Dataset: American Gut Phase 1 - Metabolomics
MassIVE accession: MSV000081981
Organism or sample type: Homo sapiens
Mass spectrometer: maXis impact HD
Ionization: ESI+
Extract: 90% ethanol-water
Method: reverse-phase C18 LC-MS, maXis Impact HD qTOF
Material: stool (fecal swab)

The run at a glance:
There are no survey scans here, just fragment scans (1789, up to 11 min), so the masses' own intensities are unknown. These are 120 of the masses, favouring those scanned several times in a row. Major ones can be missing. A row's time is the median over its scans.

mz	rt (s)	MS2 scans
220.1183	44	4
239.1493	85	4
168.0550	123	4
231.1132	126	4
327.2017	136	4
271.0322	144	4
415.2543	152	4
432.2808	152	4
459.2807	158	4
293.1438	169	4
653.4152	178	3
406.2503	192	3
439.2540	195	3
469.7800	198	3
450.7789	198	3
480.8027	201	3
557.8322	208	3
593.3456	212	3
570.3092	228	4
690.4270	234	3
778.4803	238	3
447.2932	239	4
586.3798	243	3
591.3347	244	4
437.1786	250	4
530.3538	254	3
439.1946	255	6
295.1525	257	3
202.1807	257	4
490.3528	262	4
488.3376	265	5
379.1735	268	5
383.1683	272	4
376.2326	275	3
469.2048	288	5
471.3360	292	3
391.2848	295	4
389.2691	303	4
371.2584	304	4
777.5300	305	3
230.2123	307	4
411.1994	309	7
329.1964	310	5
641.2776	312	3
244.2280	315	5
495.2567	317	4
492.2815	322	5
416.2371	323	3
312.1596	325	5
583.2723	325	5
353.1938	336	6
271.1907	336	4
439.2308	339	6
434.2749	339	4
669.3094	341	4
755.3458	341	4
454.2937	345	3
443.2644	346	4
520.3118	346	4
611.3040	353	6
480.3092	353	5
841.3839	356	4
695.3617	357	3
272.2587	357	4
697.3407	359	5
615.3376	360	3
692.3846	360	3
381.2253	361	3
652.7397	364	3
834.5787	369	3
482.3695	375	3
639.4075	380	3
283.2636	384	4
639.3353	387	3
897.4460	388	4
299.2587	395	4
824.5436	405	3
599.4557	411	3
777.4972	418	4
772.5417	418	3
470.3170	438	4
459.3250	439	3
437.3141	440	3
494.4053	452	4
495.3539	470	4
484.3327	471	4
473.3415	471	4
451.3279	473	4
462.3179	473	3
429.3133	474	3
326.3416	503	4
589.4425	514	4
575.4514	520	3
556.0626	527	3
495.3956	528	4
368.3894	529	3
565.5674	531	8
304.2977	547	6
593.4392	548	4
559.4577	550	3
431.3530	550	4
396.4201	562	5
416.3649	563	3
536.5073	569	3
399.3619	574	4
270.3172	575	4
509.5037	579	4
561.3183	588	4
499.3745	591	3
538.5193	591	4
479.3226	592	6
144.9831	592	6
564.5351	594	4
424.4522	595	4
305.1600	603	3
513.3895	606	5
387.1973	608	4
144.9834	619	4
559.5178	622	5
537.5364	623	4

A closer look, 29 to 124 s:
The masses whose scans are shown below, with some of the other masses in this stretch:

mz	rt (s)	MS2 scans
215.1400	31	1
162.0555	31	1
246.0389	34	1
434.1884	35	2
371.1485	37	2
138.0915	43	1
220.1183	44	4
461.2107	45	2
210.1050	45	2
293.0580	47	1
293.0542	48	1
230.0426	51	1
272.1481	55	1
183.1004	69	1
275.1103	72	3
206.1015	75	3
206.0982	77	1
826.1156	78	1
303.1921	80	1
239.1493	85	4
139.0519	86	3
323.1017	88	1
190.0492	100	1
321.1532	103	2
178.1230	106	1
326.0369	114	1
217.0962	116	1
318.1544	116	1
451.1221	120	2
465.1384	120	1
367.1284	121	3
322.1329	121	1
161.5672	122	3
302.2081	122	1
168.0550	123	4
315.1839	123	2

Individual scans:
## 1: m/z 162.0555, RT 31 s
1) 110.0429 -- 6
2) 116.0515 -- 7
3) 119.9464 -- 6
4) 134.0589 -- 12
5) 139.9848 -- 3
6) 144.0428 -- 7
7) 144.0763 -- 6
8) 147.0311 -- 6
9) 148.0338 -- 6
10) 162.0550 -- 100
Ion C9H8NO2+, likely [M+H]+ of C9H7NO2; structure open.

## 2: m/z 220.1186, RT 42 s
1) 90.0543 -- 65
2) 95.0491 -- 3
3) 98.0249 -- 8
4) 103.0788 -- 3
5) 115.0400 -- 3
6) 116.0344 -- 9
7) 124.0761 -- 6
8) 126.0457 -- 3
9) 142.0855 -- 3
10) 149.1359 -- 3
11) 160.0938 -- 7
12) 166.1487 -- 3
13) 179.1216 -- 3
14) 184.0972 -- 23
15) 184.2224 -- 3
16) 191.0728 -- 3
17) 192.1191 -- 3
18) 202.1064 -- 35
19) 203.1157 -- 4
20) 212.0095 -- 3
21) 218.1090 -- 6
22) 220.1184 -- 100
Likely pantothenic acid, CC(C)(CO)C(O)C(=O)NCCC(=O)O (C9H17NO5, [M+H]+). A better scan would help confirm this.
Ranked candidates for C9H17NO5 [M+H]+:
  pantothenic acid, CC(C)(CO)C(O)C(=O)NCCC(=O)O, p=0.81
  none of these, p=0.19
Assigned peaks:
  220.1184: precursor
  184.0972: C9H14NO3+ loss of 2 H2O
  142.0855: C7H12NO2+ loss of C2H6O3
  124.0761: C7H10NO+
  116.0344: C4H6NO3+
  115.0400: C5H7O3+
  95.0491: C6H7O+
  90.0543: C3H8NO2+

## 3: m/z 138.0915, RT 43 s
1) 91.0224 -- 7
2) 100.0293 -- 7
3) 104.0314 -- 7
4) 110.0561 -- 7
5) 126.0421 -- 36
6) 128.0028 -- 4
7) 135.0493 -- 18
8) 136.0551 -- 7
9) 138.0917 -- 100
Ion formula probably C8H12NO+.

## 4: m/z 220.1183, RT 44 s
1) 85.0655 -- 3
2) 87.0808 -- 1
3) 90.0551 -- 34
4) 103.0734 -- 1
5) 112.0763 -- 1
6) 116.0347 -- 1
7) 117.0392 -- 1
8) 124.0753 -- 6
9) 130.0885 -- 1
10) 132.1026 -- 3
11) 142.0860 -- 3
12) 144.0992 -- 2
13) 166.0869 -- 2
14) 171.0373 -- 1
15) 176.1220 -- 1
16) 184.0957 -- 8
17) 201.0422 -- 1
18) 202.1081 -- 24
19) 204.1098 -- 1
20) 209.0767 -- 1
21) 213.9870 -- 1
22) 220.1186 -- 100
Likely pantothenic acid, CC(C)(CO)C(O)C(=O)NCCC(=O)O (C9H17NO5, [M+H]+).
Ranked candidates for C9H17NO5 [M+H]+:
  pantothenic acid, CC(C)(CO)C(O)C(=O)NCCC(=O)O, p=0.82
  none of these, p=0.18
Assigned peaks:
  220.1186: precursor
  202.1081: C9H16NO4+ loss of H2O
  166.0869: C9H12NO2+ loss of 3 H2O
  142.0860: C7H12NO2+ loss of C2H6O3
  132.1026: C6H14NO2+ loss of C3H4O3
  124.0753: C7H10NO+
  90.0551: C3H8NO2+
  85.0655: C5H9O+

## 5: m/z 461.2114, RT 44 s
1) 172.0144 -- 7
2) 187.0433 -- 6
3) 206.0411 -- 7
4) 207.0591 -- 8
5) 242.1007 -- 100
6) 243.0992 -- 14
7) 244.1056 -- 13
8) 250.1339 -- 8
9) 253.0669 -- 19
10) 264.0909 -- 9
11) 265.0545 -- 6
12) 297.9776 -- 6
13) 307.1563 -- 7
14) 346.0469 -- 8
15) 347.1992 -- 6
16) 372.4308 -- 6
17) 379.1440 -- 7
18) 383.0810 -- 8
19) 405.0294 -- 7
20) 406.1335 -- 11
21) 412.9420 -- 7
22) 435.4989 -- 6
Appears at about the same time as scan 2, and together they fit one molecule, C9H17NO5, as [M+H]+ there and [2M+Na]+ here. So this ion is probably C18H34N2NaO10+.
Assigned peaks:
  265.0545: C9H13O9+
  253.0669: C7H13N2O8+
  242.1007: C9H17NNaO5+
  207.0591: C4H12N2NaO6+

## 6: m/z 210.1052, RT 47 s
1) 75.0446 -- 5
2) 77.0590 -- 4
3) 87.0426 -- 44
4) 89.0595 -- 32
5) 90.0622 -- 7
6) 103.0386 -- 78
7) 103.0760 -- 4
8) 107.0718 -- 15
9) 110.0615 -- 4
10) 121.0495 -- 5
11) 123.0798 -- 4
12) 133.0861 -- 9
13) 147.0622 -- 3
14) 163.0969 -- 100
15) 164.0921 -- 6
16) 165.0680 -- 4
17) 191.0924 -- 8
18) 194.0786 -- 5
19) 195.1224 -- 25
No confident formula. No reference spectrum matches.

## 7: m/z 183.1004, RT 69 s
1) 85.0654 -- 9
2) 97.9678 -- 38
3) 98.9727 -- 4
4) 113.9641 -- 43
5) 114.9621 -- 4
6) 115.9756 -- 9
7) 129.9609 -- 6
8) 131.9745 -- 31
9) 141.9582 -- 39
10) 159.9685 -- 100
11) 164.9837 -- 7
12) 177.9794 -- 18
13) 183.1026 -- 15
Likely inorganic or metal-containing ion.

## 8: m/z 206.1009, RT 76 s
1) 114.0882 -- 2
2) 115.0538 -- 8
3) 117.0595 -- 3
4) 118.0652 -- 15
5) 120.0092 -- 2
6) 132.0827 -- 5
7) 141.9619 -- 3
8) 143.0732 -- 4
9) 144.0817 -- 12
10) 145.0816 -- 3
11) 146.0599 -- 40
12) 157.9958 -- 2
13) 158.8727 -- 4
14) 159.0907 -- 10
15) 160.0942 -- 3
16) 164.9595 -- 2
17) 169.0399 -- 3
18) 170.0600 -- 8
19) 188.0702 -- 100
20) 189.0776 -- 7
Low-mass fragments fit 118.0652 C8H8N+, 115.0538 C9H7+. No confident formula. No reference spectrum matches.

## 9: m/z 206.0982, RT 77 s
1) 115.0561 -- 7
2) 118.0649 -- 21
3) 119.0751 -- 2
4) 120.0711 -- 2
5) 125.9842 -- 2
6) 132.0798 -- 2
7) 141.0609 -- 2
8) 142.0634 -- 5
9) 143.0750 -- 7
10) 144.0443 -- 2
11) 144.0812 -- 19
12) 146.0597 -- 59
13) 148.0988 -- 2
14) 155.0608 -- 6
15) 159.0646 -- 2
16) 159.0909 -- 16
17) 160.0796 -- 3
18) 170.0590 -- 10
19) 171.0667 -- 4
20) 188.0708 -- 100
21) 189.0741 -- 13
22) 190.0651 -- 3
Low-mass fragments fit 144.0812 C10H10N+, 118.0649 C8H8N+. No confident formula. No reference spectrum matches.

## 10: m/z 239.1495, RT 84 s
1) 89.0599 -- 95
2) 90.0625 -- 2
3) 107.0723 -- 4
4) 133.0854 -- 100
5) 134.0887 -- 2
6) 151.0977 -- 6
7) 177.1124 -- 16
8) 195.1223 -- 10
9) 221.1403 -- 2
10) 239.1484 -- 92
Likely pentaethylene glycol, OCCOCCOCCOCCOCCO (C10H22O6, [M+H]+). Class: Organooxygen compounds.
Ranked candidates for C10H22O6 [M+H]+:
  pentaethylene glycol, OCCOCCOCCOCCOCCO, p=0.75
  none of these, p=0.25
Assigned peaks:
  239.1484: precursor
  195.1223: C8H19O5+ loss of C2H4O
  177.1124: C8H17O4+ loss of C2H6O2
  89.0599: C4H9O2+

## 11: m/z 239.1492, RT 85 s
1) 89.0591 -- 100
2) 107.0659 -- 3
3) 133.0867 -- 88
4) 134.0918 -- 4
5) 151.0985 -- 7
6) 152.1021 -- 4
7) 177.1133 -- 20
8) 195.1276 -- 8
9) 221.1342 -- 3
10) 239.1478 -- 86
[M+H]+ of C10H22O6; best candidate, uncertain: pentaethylene glycol, OCCOCCOCCOCCOCCO. A better scan would help confirm this.
Ranked candidates for C10H22O6 [M+H]+:
  pentaethylene glycol, OCCOCCOCCOCCOCCO, p=0.53
  2-[2-[1-[2-(2-hydroxyethoxy)ethoxy]ethoxy]ethoxy]ethanol, CC(OCCOCCO)OCCOCCO, p=0.03
  none of these, p=0.44
Assigned peaks:
  239.1478: precursor
  89.0591: C4H9O2+

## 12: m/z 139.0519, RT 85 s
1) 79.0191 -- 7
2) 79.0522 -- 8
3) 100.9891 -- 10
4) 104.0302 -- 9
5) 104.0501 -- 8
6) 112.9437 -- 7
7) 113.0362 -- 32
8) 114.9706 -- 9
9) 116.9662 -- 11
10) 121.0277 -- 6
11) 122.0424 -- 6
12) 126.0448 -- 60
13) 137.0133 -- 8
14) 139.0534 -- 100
Ion C4H12O3P+, likely [M+H]+ of C4H11O3P; structure open. A better scan would help confirm this.
Ranked candidates for C4H11O3P [M+H]+:
  methyl(propan-2-yloxy)phosphinic acid, CC(C)OP(C)(=O)O, p=0.11
  none of these, p=0.89
Assigned peaks:
  139.0534: precursor
  113.0362: C2H10O3P+ loss of C2H2

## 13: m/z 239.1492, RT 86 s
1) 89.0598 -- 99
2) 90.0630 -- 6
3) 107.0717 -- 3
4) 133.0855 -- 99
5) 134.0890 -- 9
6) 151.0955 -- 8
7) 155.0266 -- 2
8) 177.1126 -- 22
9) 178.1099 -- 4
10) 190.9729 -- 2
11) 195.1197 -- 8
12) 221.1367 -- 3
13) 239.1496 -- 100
[M+H]+ of C10H22O6; best candidate, uncertain: pentaethylene glycol, OCCOCCOCCOCCOCCO. A better scan would help confirm this.
Ranked candidates for C10H22O6 [M+H]+:
  pentaethylene glycol, OCCOCCOCCOCCOCCO, p=0.53
  2-[2-[1-[2-(2-hydroxyethoxy)ethoxy]ethoxy]ethoxy]ethanol, CC(OCCOCCO)OCCOCCO, p=0.03
  none of these, p=0.44
Assigned peaks:
  239.1496: precursor
  177.1126: C8H17O4+ loss of C2H6O2
  89.0598: C4H9O2+

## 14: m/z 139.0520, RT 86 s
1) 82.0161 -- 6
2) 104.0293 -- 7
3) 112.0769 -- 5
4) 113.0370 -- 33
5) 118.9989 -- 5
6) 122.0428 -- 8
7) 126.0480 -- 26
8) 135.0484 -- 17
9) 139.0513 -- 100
Ion formula C4H12O3P+; adduct and structure open. A better scan would help confirm this.

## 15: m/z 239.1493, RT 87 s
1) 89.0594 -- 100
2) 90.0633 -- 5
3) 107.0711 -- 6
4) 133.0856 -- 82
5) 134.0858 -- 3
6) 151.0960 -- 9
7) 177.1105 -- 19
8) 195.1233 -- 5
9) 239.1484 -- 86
Likely pentaethylene glycol, OCCOCCOCCOCCOCCO (C10H22O6, [M+H]+). Class: Organooxygen compounds.
Ranked candidates for C10H22O6 [M+H]+:
  pentaethylene glycol, OCCOCCOCCOCCOCCO, p=0.75
  none of these, p=0.25
Assigned peaks:
  239.1484: precursor
  195.1233: C8H19O5+ loss of C2H4O
  151.0960: C6H15O4+ loss of C4H8O2
  107.0711: C4H11O3+
  89.0594: C4H9O2+

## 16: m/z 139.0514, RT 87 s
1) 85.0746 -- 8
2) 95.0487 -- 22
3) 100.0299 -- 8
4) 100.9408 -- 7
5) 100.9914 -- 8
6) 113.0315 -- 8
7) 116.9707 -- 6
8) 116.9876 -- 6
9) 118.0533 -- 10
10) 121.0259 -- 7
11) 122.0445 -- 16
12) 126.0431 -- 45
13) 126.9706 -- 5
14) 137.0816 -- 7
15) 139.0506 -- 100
Ion formula C4H12O3P+; adduct and structure open. A better scan would help confirm this.

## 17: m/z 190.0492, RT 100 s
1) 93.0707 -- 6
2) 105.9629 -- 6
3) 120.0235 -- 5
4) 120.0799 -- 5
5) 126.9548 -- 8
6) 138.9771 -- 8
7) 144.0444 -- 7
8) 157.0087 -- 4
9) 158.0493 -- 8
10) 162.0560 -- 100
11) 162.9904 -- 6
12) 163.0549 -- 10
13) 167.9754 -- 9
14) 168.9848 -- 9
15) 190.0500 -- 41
Likely Kynurenic acid, O=C(O)c1cc(=O)c2ccccc2[nH]1 (C10H7NO3, [M+H]+). Class: Quinolines and derivatives. A better scan would help confirm this.
Ranked candidates for C10H7NO3 [M+H]+:
  Kynurenic acid, O=C(O)c1cc(=O)c2ccccc2[nH]1, p=0.71
  none of these, p=0.29
Assigned peaks:
  190.0500: precursor
  162.0560: C9H8NO2+ loss of CO
  144.0444: C9H6NO+ loss of CH2O2

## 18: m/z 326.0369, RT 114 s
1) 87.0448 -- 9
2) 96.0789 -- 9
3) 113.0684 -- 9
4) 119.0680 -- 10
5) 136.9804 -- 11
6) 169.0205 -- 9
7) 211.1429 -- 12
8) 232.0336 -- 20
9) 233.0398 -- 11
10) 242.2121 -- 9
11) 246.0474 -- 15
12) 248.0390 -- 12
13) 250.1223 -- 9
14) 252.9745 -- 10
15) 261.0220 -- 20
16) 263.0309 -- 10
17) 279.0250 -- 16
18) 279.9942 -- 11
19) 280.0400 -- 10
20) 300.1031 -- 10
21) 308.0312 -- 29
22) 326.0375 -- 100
Ion formula probably C11H12N5O3S2+. A better scan would help confirm this.

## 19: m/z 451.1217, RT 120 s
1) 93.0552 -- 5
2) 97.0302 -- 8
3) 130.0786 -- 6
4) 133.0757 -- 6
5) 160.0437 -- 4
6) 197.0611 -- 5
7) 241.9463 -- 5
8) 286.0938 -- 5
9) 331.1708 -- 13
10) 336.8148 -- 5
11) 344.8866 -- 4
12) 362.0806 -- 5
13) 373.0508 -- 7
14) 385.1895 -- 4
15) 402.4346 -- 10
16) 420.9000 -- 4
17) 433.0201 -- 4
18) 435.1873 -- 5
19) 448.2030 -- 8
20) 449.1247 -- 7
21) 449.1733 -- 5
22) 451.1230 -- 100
Low-mass fragments fit 93.0552 C3H9O3+. No confident formula. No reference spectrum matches.

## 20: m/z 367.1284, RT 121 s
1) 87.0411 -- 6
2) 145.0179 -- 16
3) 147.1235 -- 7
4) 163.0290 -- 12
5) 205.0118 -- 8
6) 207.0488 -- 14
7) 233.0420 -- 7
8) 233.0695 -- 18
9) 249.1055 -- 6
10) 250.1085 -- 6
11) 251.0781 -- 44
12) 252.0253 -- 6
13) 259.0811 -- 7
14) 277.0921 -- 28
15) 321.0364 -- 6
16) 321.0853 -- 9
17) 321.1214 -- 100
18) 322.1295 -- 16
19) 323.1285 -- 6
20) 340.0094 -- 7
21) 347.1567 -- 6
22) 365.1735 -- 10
Ion formula probably C20H19N2O5+. A better scan would help confirm this.

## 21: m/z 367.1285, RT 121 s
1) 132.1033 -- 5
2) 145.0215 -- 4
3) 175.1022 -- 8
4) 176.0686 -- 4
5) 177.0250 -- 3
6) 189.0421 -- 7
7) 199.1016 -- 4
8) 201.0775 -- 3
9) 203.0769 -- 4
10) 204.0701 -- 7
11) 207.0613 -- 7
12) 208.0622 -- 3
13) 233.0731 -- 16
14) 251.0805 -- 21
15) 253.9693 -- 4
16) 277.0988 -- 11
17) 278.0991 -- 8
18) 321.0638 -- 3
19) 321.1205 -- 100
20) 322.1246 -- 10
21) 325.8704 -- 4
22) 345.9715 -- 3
Ion formula probably C20H19N2O5+. A better scan would help confirm this.

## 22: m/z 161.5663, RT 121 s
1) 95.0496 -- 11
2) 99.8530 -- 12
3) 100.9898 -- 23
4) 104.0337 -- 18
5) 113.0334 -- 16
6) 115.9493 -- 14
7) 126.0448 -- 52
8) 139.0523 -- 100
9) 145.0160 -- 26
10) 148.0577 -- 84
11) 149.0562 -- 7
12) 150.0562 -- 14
No confident formula. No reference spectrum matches.

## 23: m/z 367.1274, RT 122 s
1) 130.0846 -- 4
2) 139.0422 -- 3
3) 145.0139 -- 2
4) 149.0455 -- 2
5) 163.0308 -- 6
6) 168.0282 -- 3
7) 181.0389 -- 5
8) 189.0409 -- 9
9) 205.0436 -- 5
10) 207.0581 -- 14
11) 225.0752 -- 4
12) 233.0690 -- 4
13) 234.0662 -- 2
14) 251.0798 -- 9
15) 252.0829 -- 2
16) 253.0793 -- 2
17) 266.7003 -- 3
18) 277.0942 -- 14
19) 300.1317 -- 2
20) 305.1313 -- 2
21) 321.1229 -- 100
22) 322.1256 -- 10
Ion formula probably C18H18F3N2O3+. A better scan would help confirm this.

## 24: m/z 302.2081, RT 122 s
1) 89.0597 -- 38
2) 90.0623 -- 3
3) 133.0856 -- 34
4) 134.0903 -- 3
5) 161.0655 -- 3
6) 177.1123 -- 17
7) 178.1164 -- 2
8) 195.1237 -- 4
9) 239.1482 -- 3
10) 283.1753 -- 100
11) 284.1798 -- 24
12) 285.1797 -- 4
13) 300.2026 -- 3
Likely magnesium adduct ion: MgC16H31O2Na+.

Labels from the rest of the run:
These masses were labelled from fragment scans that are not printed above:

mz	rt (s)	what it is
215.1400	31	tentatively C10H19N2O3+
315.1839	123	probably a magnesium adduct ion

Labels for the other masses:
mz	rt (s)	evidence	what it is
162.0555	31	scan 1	probably C9H7NO2 [M+H]+
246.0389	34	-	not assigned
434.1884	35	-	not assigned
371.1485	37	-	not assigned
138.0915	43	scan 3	tentatively C8H12NO+
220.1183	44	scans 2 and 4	likely pantothenic acid, C9H17NO5 [M+H]+
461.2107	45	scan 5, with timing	probably [2M+Na]+ of the molecule that gives 220.1183 (likely pantothenic acid)
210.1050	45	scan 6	not assigned
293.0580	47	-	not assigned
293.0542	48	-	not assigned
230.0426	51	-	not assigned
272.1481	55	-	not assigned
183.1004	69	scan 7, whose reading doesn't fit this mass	not assigned
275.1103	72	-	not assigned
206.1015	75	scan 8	not assigned
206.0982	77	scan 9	not assigned
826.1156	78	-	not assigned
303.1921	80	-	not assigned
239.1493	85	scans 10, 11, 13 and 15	likely pentaethylene glycol, C10H22O6 [M+H]+, usually a lab contaminant
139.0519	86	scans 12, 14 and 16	probably C4H11O3P [M+H]+
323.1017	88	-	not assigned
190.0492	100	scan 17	likely Kynurenic acid, C10H7NO3 [M+H]+
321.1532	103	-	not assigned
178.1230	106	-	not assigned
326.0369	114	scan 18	tentatively C11H12N5O3S2+
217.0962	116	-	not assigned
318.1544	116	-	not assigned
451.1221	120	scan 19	not assigned
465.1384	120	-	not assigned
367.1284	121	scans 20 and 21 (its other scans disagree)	tentatively C20H19N2O5+
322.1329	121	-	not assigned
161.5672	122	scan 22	not assigned
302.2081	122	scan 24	probably a magnesium adduct ion
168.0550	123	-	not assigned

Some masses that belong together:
- At 44 s, 2 masses probably come from one molecule, likely pantothenic acid (C9H17NO5): 220.1183 [M+H]+ and 461.2107 [2M+Na]+.